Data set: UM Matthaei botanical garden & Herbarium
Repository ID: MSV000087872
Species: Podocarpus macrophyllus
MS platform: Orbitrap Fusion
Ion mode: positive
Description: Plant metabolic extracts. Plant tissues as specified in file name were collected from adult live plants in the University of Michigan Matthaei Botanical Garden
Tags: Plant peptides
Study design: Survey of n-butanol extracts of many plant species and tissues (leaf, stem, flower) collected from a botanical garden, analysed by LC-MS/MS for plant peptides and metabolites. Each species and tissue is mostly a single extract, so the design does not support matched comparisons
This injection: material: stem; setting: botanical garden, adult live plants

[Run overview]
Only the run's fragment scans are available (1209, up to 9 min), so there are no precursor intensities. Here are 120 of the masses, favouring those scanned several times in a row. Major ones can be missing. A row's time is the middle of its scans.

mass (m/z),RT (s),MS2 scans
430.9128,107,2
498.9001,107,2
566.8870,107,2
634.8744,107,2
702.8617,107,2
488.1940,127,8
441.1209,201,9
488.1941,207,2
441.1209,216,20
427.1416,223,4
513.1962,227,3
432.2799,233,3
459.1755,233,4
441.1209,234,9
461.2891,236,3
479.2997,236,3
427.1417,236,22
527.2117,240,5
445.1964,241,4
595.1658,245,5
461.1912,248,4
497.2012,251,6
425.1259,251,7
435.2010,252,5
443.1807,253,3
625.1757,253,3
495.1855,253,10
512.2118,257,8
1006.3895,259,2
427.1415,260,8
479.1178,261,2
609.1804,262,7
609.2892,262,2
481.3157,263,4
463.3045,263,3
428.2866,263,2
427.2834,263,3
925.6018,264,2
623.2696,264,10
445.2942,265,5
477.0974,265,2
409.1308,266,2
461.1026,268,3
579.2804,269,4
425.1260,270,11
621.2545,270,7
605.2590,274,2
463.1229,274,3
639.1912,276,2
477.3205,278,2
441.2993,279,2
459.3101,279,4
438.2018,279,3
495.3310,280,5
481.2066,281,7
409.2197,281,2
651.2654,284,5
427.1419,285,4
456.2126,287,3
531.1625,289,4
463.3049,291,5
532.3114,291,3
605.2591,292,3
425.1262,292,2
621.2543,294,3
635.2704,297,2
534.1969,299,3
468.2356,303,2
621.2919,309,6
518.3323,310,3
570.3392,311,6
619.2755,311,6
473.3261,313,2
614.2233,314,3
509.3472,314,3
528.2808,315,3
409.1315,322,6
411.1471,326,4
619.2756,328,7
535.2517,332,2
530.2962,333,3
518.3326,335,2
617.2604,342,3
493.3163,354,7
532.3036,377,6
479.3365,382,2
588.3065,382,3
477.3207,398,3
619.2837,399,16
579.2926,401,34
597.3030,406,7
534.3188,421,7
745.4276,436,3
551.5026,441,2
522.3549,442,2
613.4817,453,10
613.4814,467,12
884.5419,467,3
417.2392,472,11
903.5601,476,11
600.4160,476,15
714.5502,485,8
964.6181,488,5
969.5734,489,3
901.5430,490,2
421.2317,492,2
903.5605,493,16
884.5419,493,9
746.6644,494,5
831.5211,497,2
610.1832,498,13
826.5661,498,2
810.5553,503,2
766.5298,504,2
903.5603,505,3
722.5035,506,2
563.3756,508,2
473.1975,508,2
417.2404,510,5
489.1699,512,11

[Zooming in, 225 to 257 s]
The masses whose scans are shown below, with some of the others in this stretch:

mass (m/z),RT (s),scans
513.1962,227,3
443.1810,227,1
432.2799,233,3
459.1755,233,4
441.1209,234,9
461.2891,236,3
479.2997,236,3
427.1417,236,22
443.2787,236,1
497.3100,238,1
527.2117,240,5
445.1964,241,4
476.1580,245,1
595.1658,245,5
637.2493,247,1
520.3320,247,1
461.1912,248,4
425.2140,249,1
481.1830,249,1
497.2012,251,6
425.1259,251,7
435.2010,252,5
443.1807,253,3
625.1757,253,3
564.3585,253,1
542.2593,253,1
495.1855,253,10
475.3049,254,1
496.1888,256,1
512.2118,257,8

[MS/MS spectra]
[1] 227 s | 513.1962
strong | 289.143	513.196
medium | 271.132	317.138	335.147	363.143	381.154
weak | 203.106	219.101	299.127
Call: Ion C24H33O12+, likely [M+H]+ of C24H32O12; structure open.
Peak formulas, by exact mass: 513.196 C24H33O12+ (precursor); 381.154 C19H25O8+ (C5H8O4 lost); 363.143 C19H23O7+ (C5H10O5 lost); 317.138 C18H21O5+ (C6H12O7 lost); 289.143 C17H21O4+; 219.101 C13H15O3+; 203.106 C13H15O2+

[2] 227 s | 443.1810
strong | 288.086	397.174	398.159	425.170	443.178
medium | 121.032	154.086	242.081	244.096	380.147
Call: No confident formula. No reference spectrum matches.

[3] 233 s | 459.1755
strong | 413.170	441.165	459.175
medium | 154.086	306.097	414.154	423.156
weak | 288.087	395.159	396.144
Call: Tentative composition C23H27N2O8+.
Peak formulas, by exact mass: 459.175 C23H27N2O8+ (precursor); 441.165 C23H25N2O7+ (H2O lost); 423.156 C23H23N2O6+ (2 H2O lost); 414.154 C22H24NO7+ (CH3NO lost); 413.170 C22H25N2O6+ (CH2O2 lost); 396.144 C22H22NO6+ (CH5NO2 lost); 395.159 C22H23N2O5+ (CH2O2 + H2O lost); 306.097 C15H16NO6+ (C8H11NO2 lost); 288.087 C15H14NO5+ (C8H13NO3 lost); 154.086 C8H12NO2+

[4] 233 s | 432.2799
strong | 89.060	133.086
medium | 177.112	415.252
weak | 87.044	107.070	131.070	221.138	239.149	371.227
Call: [M+NH4]+ of C18H38O10, probably Nonaethylene glycol, OCCOCCOCCOCCOCCOCCOCCOCCOCCO.
Peak formulas, by exact mass: 177.112 C8H17O4+ from *CCOCCOCCOCCO; 133.086 C6H13O3+ from *CCOCCOCCO; 89.060 C4H9O2+ from *CCOCCO; 87.044 C4H7O2+
Candidates for C18H38O10 [M+NH4]+, with the chance of each: Nonaethylene glycol, OCCOCCOCCOCCOCCOCCOCCOCCOCCO (0.88); something else (0.12)

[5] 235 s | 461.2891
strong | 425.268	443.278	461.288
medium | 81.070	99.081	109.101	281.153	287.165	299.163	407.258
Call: The ion is C27H41O6+.
Peak formulas, by exact mass: 461.288 C27H41O6+ (precursor); 425.268 C27H37O4+ (2 H2O lost); 407.258 C27H35O3+ (3 H2O lost); 287.165 C18H23O3+ (C9H18O3 lost); 109.101 C8H13+; 99.081 C6H11O+; 81.070 C6H9+

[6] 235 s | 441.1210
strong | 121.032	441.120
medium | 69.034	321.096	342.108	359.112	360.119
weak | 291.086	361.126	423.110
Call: Ion C20H25O9S+, likely [M+H]+ of C20H24O9S; structure open.
Peak formulas, by exact mass: 441.120 C20H25O9S+ (precursor); 423.110 C20H23O8S+ (H2O lost); 359.112 C19H19O7+; 321.096 C16H17O7+ (C4H8O2S lost); 291.086 C15H15O6+ (C5H10O3S lost); 121.032 C4H9O2S+; 69.034 C4H5O+
Candidates for C20H24O9S [M+H]+, with the chance of each: C[S+]([O-])CC(C)(O)C1OC(=O)C=C2C3(C)C4OC4C(O)C4(C)C(=O)OC(C43)C3OC231 (0.16); something else (0.84)

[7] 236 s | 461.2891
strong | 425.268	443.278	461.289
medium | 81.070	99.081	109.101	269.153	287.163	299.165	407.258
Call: The ion is C27H41O6+.
Peak formulas, by exact mass: 461.289 C27H41O6+ (precursor); 425.268 C27H37O4+ (2 H2O lost); 407.258 C27H35O3+ (3 H2O lost); 299.165 C19H23O3+ (C8H18O3 lost); 269.153 C18H21O2+ (C9H20O4 lost); 109.101 C8H13+; 99.081 C6H11O+; 81.070 C6H9+

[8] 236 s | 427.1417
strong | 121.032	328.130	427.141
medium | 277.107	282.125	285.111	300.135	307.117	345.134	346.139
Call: Ion C20H27O8S+, likely [M+H]+ of C20H26O8S; structure open.
Peak formulas, by exact mass: 427.141 C20H27O8S+ (precursor); 345.134 C19H21O6+; 300.135 C18H20O4+•; 282.125 C18H18O3+•; 277.107 C15H17O5+ (C5H10O3S lost); 121.032 C4H9O2S+

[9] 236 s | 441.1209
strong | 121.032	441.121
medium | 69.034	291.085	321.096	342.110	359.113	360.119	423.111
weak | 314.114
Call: Ion C20H25O9S+, likely [M+H]+ of C20H24O9S; structure open.
Peak formulas, by exact mass: 441.121 C20H25O9S+ (precursor); 423.111 C20H23O8S+ (H2O lost); 359.113 C19H19O7+; 342.110 C19H18O6+•; 321.096 C16H17O7+ (C4H8O2S lost); 291.085 C19H15OS+; 121.032 C4H9O2S+; 69.034 C4H5O+
Candidates for C20H24O9S [M+H]+, with the chance of each: C[S+]([O-])CC(C)(O)C1OC(=O)C=C2C3(C)C4OC4C(O)C4(C)C(=O)OC(C43)C3OC231 (0.16); something else (0.84)

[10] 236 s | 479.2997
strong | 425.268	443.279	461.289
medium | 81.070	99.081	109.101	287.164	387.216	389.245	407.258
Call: The ion is C27H43O7+.
Peak formulas, by exact mass: 461.289 C27H41O6+ (H2O lost); 443.279 C27H39O5+ (2 H2O lost); 425.268 C27H37O4+ (3 H2O lost); 407.258 C27H35O3+; 287.164 C18H23O3+ (C9H20O4 lost); 109.101 C8H13+; 99.081 C6H11O+; 81.070 C6H9+

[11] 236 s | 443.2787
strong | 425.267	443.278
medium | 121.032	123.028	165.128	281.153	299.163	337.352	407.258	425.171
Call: The ion is C27H39O5+.

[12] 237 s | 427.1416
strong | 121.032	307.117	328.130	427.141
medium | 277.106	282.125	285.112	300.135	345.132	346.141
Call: Ion C20H27O8S+, likely [M+H]+ of C20H26O8S; structure open.
Peak formulas, by exact mass: 427.141 C20H27O8S+ (precursor); 346.141 C19H22O6+•; 307.117 C16H19O6+ (C4H8O2S lost); 300.135 C18H20O4+•; 285.112 C17H17O4+; 282.125 C18H18O3+•; 121.032 C4H9O2S+

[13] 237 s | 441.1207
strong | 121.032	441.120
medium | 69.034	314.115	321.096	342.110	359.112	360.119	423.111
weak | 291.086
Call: Ion C20H25O9S+, likely [M+H]+ of C20H24O9S; structure open.
Peak formulas, by exact mass: 441.120 C20H25O9S+ (precursor); 423.111 C20H23O8S+ (H2O lost); 359.112 C19H19O7+; 342.110 C19H18O6+•; 314.115 C18H18O5+•; 291.086 C15H15O6+ (C5H10O3S lost); 121.032 C4H9O2S+; 69.034 C4H5O+
Candidates for C20H24O9S [M+H]+, with the chance of each: C[S+]([O-])CC(C)(O)C1OC(=O)C=C2C3(C)C4OC4C(O)C4(C)C(=O)OC(C43)C3OC231 (0.16); something else (0.84)

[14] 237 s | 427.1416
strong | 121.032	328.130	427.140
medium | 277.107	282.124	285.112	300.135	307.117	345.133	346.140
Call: Ion C20H27O8S+, likely [M+H]+ of C20H26O8S; structure open.
Peak formulas, by exact mass: 427.140 C20H27O8S+ (precursor); 345.133 C19H21O6+; 328.130 C19H20O5+•; 307.117 C16H19O6+ (C4H8O2S lost); 285.112 C17H17O4+; 277.107 C15H17O5+ (C5H10O3S lost); 121.032 C4H9O2S+

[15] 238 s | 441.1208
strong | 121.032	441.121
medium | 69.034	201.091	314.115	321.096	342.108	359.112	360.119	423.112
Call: Ion C20H25O9S+, likely [M+H]+ of C20H24O9S; structure open.
Peak formulas, by exact mass: 441.121 C20H25O9S+ (precursor); 423.112 C20H23O8S+ (H2O lost); 359.112 C19H19O7+; 321.096 C16H17O7+ (C4H8O2S lost); 314.115 C18H18O5+•; 201.091 C13H13O2+; 121.032 C4H9O2S+; 69.034 C4H5O+
Candidates for C20H24O9S [M+H]+, with the chance of each: C[S+]([O-])CC(C)(O)C1OC(=O)C=C2C3(C)C4OC4C(O)C4(C)C(=O)OC(C43)C3OC231 (0.16); something else (0.84)

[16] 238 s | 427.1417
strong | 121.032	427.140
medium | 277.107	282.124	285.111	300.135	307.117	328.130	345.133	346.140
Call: Ion C20H27O8S+, likely [M+H]+ of C20H26O8S; structure open. Class: Naphthopyrans.
Peak formulas, by exact mass: 427.140 C20H27O8S+ (precursor); 345.133 C19H21O6+; 328.130 C19H20O5+•; 307.117 C16H19O6+ (C4H8O2S lost); 277.107 C15H17O5+ (C5H10O3S lost); 121.032 C4H9O2S+

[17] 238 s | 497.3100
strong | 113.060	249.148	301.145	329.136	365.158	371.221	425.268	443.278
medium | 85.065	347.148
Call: Tentative composition C27H45O8+.

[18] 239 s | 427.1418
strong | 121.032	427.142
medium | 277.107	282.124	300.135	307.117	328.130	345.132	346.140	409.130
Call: Ion C20H27O8S+, likely [M+H]+ of C20H26O8S; structure open.
Peak formulas, by exact mass: 427.142 C20H27O8S+ (precursor); 346.140 C19H22O6+•; 328.130 C19H20O5+•; 300.135 C18H20O4+•; 277.107 C15H17O5+ (C5H10O3S lost); 121.032 C4H9O2S+

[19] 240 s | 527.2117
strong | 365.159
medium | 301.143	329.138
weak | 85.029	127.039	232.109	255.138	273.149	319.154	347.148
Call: Ion C25H35O12+, likely [M+H]+ of C25H34O12; structure open.
Peak formulas, by exact mass: 365.159 C19H25O7+ (C6H10O5 lost); 347.148 C19H23O6+ (C6H12O6 lost); 329.138 C19H21O5+ (C6H14O7 lost); 301.143 C18H21O4+; 85.029 C4H5O2+

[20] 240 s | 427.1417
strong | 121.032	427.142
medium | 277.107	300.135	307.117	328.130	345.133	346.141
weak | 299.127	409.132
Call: Ion C20H27O8S+, likely [M+H]+ of C20H26O8S; structure open.
Peak formulas, by exact mass: 427.142 C20H27O8S+ (precursor); 409.132 C20H25O7S+ (H2O lost); 346.141 C19H22O6+•; 345.133 C19H21O6+; 328.130 C19H20O5+•; 307.117 C16H19O6+ (C4H8O2S lost); 300.135 C18H20O4+•; 299.127 C18H19O4+; 277.107 C15H17O5+ (C5H10O3S lost); 121.032 C4H9O2S+

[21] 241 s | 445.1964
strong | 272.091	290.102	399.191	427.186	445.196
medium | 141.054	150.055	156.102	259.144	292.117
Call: The ion is C23H29N2O7+.
Peak formulas, by exact mass: 445.196 C23H29N2O7+ (precursor); 427.186 C23H27N2O6+ (H2O lost); 399.191 C22H27N2O5+ (CH2O2 lost); 290.102 C15H16NO5+ (C8H13NO2 lost); 272.091 C15H14NO4+ (C8H15NO3 lost); 259.144 C15H19N2O2+ (C8H10O5 lost); 156.102 C8H14NO2+; 150.055 C8H8NO2+; 141.054 C7H9O3+

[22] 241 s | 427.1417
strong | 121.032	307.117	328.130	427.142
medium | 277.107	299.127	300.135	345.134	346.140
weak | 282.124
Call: Ion C20H27O8S+, likely [M+H]+ of C20H26O8S; structure open.
Peak formulas, by exact mass: 427.142 C20H27O8S+ (precursor); 346.140 C19H22O6+•; 345.134 C19H21O6+; 328.130 C19H20O5+•; 307.117 C16H19O6+ (C4H8O2S lost); 300.135 C18H20O4+•; 299.127 C18H19O4+; 277.107 C15H17O5+ (C5H10O3S lost); 121.032 C4H9O2S+

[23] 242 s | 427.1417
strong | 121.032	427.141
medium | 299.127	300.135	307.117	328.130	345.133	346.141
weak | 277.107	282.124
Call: Ion C20H27O8S+, likely [M+H]+ of C20H26O8S; structure open. Class: Naphthopyrans.
Peak formulas, by exact mass: 427.141 C20H27O8S+ (precursor); 346.141 C19H22O6+•; 345.133 C19H21O6+; 328.130 C19H20O5+•; 307.117 C16H19O6+ (C4H8O2S lost); 300.135 C18H20O4+•; 277.107 C15H17O5+ (C5H10O3S lost); 121.032 C4H9O2S+

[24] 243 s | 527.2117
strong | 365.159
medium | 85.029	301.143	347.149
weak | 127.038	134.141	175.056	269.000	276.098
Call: Ion C25H35O12+, likely [M+H]+ of C25H34O12; structure open.

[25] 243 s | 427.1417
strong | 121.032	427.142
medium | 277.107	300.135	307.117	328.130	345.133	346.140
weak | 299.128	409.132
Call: Ion C20H27O8S+, likely [M+H]+ of C20H26O8S; structure open. Class: Naphthopyrans.
Peak formulas, by exact mass: 427.142 C20H27O8S+ (precursor); 409.132 C20H25O7S+ (H2O lost); 346.140 C19H22O6+•; 345.133 C19H21O6+; 328.130 C19H20O5+•; 307.117 C16H19O6+ (C4H8O2S lost); 300.135 C18H20O4+•; 299.128 C18H19O4+; 277.107 C15H17O5+ (C5H10O3S lost); 121.032 C4H9O2S+

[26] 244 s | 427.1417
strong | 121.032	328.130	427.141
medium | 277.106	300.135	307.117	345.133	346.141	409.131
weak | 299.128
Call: Ion C20H27O8S+, likely [M+H]+ of C20H26O8S; structure open.
Peak formulas, by exact mass: 427.141 C20H27O8S+ (precursor); 409.131 C20H25O7S+ (H2O lost); 346.141 C19H22O6+•; 345.133 C19H21O6+; 328.130 C19H20O5+•; 307.117 C16H19O6+ (C4H8O2S lost); 300.135 C18H20O4+•; 299.128 C18H19O4+; 277.106 C15H17O5+ (C5H10O3S lost); 121.032 C4H9O2S+

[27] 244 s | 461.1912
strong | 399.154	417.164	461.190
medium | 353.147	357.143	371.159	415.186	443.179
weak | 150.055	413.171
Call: The ion is C23H29N2O8+. A better scan would help confirm this.
Peak formulas, by exact mass: 461.190 C23H29N2O8+ (precursor); 415.186 C22H27N2O6+ (CH2O2 lost); 413.171 C22H25N2O6+ (CH4O2 lost); 399.154 C21H23N2O6+ (C2H6O2 lost); 371.159 C20H23N2O5+ (C3H6O3 lost); 357.143 C16H23NO8+•; 150.055 C8H8NO2+

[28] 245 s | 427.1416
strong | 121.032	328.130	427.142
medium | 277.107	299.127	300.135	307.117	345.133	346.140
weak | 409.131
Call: Ion C20H27O8S+, likely [M+H]+ of C20H26O8S; structure open. Class: Naphthopyrans.
Peak formulas, by exact mass: 427.142 C20H27O8S+ (precursor); 409.131 C20H25O7S+ (H2O lost); 346.140 C19H22O6+•; 345.133 C19H21O6+; 307.117 C16H19O6+ (C4H8O2S lost); 299.127 C18H19O4+; 277.107 C15H17O5+ (C5H10O3S lost); 121.032 C4H9O2S+

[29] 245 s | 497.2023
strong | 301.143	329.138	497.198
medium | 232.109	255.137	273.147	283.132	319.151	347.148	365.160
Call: Formula candidates: C25H29N4O7+, score 0.10. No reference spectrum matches.

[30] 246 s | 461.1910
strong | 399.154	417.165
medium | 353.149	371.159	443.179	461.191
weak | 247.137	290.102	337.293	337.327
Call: The ion is C23H29N2O8+. A better scan would help confirm this.

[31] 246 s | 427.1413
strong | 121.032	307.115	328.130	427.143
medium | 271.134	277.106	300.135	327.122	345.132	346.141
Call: Ion C20H27O8S+, likely [M+H]+ of C20H26O8S; structure open. Class: Naphthopyrans.
Peak formulas, by exact mass: 427.143 C20H27O8S+ (precursor); 346.141 C19H22O6+•; 327.122 C19H19O5+; 300.135 C18H20O4+•; 271.134 C17H19O3+ (C3H8O5S lost); 121.032 C4H9O2S+

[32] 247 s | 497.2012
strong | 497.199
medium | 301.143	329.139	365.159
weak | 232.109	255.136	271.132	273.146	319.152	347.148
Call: Ion C24H33O11+, likely [M+H]+ of C24H32O11; structure open.
Peak formulas, by exact mass: 497.199 C24H33O11+ (precursor); 365.159 C19H25O7+ (C5H8O4 lost); 329.139 C19H21O5+ (C5H12O6 lost); 301.143 C18H21O4+ (C6H12O7 lost); 232.109 C14H16O3+•

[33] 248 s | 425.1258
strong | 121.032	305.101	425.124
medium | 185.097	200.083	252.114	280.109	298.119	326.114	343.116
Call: Tentatively C[S+]([O-])CC(C)(O)C1OC(=O)C=C2C3(C)C4OC4CC4(C)C(=O)OC(C43)C3OC231 or a related isomer (C20H24O8S, [M+H]+).
Peak formulas, by exact mass: 425.124 C20H25O8S+ (precursor); 305.101 C16H17O6+ (C4H8O2S lost); 280.109 C18H16O3+•; 252.114 C17H16O2+•; 200.083 C13H12O2+•; 185.097 C13H13O+; 121.032 C4H9O2S+

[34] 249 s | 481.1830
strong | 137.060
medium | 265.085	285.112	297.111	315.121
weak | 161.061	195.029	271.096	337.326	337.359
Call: Tentative composition C27H29O8+.
Peak formulas, by exact mass: 297.111 C18H17O4+ (C9H12O4 lost); 285.112 C17H17O4+ (C10H12O4 lost); 271.096 C16H15O4+; 265.085 C17H13O3+; 137.060 C8H9O2+

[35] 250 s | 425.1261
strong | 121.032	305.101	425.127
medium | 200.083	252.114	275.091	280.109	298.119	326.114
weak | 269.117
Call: Tentatively C[S+]([O-])CC(C)(O)C1OC(=O)C=C2C3(C)C4OC4CC4(C)C(=O)OC(C43)C3OC231 or a related isomer (C20H24O8S, [M+H]+). Class: Naphthopyrans.
Peak formulas, by exact mass: 425.127 C20H25O8S+ (precursor); 326.114 C19H18O5+•; 305.101 C16H17O6+ (C4H8O2S lost); 298.119 C18H18O4+•; 280.109 C18H16O3+•; 275.091 C15H15O5+ (C5H10O3S lost); 269.117 C17H17O3+ (C3H8O5S lost); 252.114 C17H16O2+•; 200.083 C13H12O2+•; 121.032 C4H9O2S+

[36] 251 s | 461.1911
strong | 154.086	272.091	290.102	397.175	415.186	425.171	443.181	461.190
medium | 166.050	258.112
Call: The ion is C23H29N2O8+.
Peak formulas, by exact mass: 461.190 C23H29N2O8+ (precursor); 443.181 C23H27N2O7+ (H2O lost); 425.171 C23H25N2O6+ (2 H2O lost); 415.186 C22H27N2O6+ (CH2O2 lost); 397.175 C22H25N2O5+ (CH2O2 + H2O lost); 290.102 C15H16NO5+ (C8H13NO3 lost); 272.091 C15H14NO4+ (C8H15NO4 lost); 258.112 C15H16NO3+; 166.050 C8H8NO3+; 154.086 C8H12NO2+

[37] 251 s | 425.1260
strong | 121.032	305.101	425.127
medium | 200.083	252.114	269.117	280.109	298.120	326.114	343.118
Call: Tentatively C[S+]([O-])CC(C)(O)C1OC(=O)C=C2C3(C)C4OC4CC4(C)C(=O)OC(C43)C3OC231 or a related isomer (C20H24O8S, [M+H]+). Class: Naphthopyrans.
Peak formulas, by exact mass: 425.127 C20H25O8S+ (precursor); 343.118 C19H19O6+; 326.114 C19H18O5+•; 305.101 C16H17O6+ (C4H8O2S lost); 298.120 C18H18O4+•; 280.109 C18H16O3+•; 269.117 C17H17O3+ (C3H8O5S lost); 252.114 C17H16O2+•; 200.083 C13H12O2+•; 121.032 C4H9O2S+

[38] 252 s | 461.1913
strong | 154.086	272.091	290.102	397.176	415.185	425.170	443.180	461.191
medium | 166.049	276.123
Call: The ion is C23H29N2O8+.
Peak formulas, by exact mass: 461.191 C23H29N2O8+ (precursor); 443.180 C23H27N2O7+ (H2O lost); 425.170 C23H25N2O6+ (2 H2O lost); 415.185 C22H27N2O6+ (CH2O2 lost); 397.176 C22H25N2O5+ (CH2O2 + H2O lost); 290.102 C15H16NO5+ (C8H13NO3 lost); 276.123 C15H18NO4+ (C8H11NO4 lost); 166.049 C8H8NO3+; 154.086 C8H12NO2+

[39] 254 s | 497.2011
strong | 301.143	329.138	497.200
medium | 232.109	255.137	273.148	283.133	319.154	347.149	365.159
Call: Ion C24H33O11+, likely [M+H]+ of C24H32O11; structure open.
Peak formulas, by exact mass: 497.200 C24H33O11+ (precursor); 365.159 C19H25O7+ (C5H8O4 lost); 347.149 C19H23O6+ (C5H10O5 lost); 329.138 C19H21O5+ (C5H12O6 lost); 319.154 C18H23O5+ (C6H10O6 lost); 301.143 C18H21O4+ (C6H12O7 lost); 283.133 C18H19O3+; 273.148 C17H21O3+; 232.109 C14H16O3+•

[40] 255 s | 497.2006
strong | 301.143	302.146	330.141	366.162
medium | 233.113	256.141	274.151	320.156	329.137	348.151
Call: The ion is C24H33O11+. A better scan would help confirm this. Some main peaks are unassigned, so the spectrum may be mixed.

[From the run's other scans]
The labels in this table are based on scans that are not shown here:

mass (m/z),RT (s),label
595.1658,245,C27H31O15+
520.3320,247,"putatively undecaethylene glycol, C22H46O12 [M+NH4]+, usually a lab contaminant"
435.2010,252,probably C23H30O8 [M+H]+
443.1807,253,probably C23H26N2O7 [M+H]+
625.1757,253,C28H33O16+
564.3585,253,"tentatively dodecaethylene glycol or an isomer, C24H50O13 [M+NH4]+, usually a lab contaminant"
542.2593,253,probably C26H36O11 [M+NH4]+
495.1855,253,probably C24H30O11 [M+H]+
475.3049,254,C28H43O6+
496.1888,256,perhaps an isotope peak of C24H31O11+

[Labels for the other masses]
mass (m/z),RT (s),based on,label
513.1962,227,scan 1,probably C24H32O12 [M+H]+
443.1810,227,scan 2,not assigned
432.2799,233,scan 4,"likely Nonaethylene glycol, C18H38O10 [M+NH4]+, usually a lab contaminant"
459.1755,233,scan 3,tentatively C23H27N2O8+
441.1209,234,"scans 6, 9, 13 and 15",probably C20H24O9S [M+H]+
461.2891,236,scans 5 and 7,C27H41O6+
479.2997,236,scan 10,C27H43O7+
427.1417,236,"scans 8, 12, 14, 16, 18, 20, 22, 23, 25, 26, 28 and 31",probably C20H26O8S [M+H]+
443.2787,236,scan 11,probably C27H39O5+
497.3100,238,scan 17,tentatively C27H45O8+
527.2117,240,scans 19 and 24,probably C25H34O12 [M+H]+
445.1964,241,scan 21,C23H29N2O7+
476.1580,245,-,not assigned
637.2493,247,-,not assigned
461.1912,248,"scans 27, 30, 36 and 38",probably C23H29N2O8+
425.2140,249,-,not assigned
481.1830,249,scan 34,tentatively C27H29O8+
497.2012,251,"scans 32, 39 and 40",probably C24H32O11 [M+H]+
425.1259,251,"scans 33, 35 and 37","tentatively C[S+]([O-])CC(C)(O)C1OC(=O)C=C2C3(C)C4OC4CC4(C)C(=O)OC(C43)C3OC231 or an isomer, C20H24O8S [M+H]+"
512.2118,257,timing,probably [M+NH4]+ of the molecule that gives 495.1855 (C24H30O11)

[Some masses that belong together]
- At 253 s, 2 masses probably come from one molecule, C24H30O11: 495.1855 [M+H]+ and 512.2118 [M+NH4]+.